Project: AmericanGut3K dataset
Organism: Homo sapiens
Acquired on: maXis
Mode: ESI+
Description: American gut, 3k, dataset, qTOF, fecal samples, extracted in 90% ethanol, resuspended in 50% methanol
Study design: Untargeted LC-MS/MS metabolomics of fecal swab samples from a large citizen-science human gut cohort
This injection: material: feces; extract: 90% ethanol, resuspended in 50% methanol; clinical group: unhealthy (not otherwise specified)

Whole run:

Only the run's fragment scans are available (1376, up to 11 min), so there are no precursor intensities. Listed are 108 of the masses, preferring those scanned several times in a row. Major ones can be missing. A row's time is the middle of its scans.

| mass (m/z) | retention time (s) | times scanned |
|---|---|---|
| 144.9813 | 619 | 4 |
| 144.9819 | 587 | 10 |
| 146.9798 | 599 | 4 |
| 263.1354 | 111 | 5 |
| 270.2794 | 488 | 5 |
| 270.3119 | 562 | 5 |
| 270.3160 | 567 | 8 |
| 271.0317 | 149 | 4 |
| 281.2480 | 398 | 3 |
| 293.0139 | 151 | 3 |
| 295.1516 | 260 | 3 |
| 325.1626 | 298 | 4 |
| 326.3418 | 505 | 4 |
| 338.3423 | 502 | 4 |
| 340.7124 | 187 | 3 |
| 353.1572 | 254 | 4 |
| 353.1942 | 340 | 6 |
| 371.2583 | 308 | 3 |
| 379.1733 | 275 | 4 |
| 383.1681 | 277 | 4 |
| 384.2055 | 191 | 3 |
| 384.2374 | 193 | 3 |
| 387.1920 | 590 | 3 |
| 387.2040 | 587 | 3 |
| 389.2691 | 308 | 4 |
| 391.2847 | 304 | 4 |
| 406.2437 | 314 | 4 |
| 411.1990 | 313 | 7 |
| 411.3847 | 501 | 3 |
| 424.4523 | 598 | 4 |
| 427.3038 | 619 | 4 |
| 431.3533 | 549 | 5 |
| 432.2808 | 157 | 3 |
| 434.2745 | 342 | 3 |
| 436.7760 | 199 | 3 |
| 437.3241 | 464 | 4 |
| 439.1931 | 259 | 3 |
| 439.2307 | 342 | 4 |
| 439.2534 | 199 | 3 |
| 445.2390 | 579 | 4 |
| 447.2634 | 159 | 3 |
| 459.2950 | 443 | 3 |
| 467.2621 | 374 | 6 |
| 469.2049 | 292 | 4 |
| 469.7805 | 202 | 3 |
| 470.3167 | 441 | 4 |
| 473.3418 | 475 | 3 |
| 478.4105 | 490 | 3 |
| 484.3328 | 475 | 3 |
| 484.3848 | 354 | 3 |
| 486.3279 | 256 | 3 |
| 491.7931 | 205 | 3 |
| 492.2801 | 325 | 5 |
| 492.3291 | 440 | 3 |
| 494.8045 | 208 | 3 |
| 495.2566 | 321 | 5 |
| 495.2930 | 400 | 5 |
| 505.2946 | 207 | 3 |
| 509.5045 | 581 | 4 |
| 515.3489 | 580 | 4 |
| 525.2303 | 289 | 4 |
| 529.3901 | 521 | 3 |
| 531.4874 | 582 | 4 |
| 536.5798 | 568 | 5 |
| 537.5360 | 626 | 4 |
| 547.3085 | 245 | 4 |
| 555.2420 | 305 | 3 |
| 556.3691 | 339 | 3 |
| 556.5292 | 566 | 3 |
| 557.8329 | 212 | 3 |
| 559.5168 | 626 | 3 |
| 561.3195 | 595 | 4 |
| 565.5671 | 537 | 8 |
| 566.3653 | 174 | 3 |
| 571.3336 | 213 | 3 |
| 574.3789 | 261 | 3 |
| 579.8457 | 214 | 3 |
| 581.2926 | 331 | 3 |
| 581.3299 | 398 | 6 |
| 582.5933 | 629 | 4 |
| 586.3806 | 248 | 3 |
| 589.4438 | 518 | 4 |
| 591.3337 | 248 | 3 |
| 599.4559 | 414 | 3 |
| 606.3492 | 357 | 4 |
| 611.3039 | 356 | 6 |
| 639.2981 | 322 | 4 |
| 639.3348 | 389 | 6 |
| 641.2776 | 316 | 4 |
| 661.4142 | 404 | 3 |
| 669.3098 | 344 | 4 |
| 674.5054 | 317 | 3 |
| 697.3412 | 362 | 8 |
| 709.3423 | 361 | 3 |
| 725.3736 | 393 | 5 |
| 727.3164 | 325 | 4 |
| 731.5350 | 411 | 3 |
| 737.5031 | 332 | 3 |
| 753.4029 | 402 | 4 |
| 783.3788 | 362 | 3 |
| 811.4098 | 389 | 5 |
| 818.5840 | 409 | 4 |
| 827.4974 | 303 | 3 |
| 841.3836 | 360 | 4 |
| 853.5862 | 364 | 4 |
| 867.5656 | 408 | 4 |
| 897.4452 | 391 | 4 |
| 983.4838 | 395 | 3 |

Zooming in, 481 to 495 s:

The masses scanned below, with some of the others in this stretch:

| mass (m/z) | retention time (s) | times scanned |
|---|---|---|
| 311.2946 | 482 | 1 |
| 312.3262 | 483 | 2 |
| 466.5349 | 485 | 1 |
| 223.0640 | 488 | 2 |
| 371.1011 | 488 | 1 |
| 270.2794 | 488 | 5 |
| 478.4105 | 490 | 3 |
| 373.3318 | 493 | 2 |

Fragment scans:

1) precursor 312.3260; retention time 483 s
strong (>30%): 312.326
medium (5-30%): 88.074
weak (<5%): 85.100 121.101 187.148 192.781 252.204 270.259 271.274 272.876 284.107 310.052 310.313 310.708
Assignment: Likely formula C20H41NO ([M+H]+, ion C20H42NO+).

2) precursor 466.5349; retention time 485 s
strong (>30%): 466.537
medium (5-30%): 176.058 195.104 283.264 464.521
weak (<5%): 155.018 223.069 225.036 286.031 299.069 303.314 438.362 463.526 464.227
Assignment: Ion formula probably C32H68N+. A better scan would help confirm this.

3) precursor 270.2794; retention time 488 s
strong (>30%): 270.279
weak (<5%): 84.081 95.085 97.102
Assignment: Likely formula C17H35NO ([M+H]+, ion C17H36NO+).
Peak assignments: 84.081 = C5H10N+ | 95.085 = C7H11+ | 97.102 = C7H13+ | 270.279 = C17H36NO+ (precursor)
Candidates for C17H35NO [M+H]+, with the chance of each: 1-deoxymethyl-3-dehydrosphinganine, CCCCCCCCCCCCCCCC(=O)CN 0.15 | 1-aminoheptadec-3-en-2-ol, CCCCCCCCCCCCCC=CC(O)CN 0.05 | not listed 0.80

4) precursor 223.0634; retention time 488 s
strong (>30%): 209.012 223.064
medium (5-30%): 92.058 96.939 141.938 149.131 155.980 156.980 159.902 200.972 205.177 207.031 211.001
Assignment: Ion formula probably C9H19S3+. A better scan would help confirm this.

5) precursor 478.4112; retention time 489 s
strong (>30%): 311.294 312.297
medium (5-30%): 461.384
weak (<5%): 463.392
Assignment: Composition C26H56NO6+; not identified further. Some main peaks are unassigned, so the spectrum may be mixed.

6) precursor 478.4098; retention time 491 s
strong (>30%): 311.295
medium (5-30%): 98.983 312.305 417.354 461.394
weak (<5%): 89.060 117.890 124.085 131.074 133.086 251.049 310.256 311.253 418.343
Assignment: Ion formula probably C26H56NO6+. A better scan would help confirm this. Some main peaks are unassigned, so the spectrum may be mixed.

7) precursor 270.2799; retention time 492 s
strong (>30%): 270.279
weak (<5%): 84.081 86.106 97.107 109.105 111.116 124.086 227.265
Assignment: Ion formula probably C17H36NO+.

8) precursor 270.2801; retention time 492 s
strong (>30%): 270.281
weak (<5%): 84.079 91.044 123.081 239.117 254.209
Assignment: Ion formula probably C17H36NO+. A better scan would help confirm this.

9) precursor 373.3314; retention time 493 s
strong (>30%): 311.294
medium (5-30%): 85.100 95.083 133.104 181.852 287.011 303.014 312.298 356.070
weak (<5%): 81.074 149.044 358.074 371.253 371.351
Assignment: Likely formula C22H44O4 ([M+H]+, ion C22H45O4+). A better scan would help confirm this.
Peak assignments: 311.294 = C20H39O2+
Candidates for C22H44O4 [M+H]+, with the chance of each: 2-(2-hydroxyethoxy)ethyl octadecanoate, CCCCCCCCCCCCCCCCCC(=O)OCCOCCO 0.31 | 2-(2-hydroxyethoxy)ethyl 16-methylheptadecanoate, CC(C)CCCCCCCCCCCCCCC(=O)OCCOCCO 0.06 | 2-(2-hydroxyethoxy)ethyl 2-octyldecanoate, CCCCCCCCC(CCCCCCCC)C(=O)OCCOCCO 0.05 | not listed 0.58

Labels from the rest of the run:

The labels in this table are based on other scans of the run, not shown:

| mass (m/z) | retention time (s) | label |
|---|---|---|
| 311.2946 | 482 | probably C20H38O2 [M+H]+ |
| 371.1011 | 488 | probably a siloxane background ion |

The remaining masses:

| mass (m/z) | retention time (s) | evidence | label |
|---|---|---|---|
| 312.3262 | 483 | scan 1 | probably C20H41NO [M+H]+ |
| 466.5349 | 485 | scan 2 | tentatively C32H68N+ |
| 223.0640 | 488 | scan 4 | tentatively C9H19S3+ |
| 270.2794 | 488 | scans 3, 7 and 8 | probably C17H35NO [M+H]+ |
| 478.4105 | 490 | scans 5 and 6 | probably C26H56NO6+ (the spectrum may be mixed) |
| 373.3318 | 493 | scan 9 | probably C22H44O4 [M+H]+ |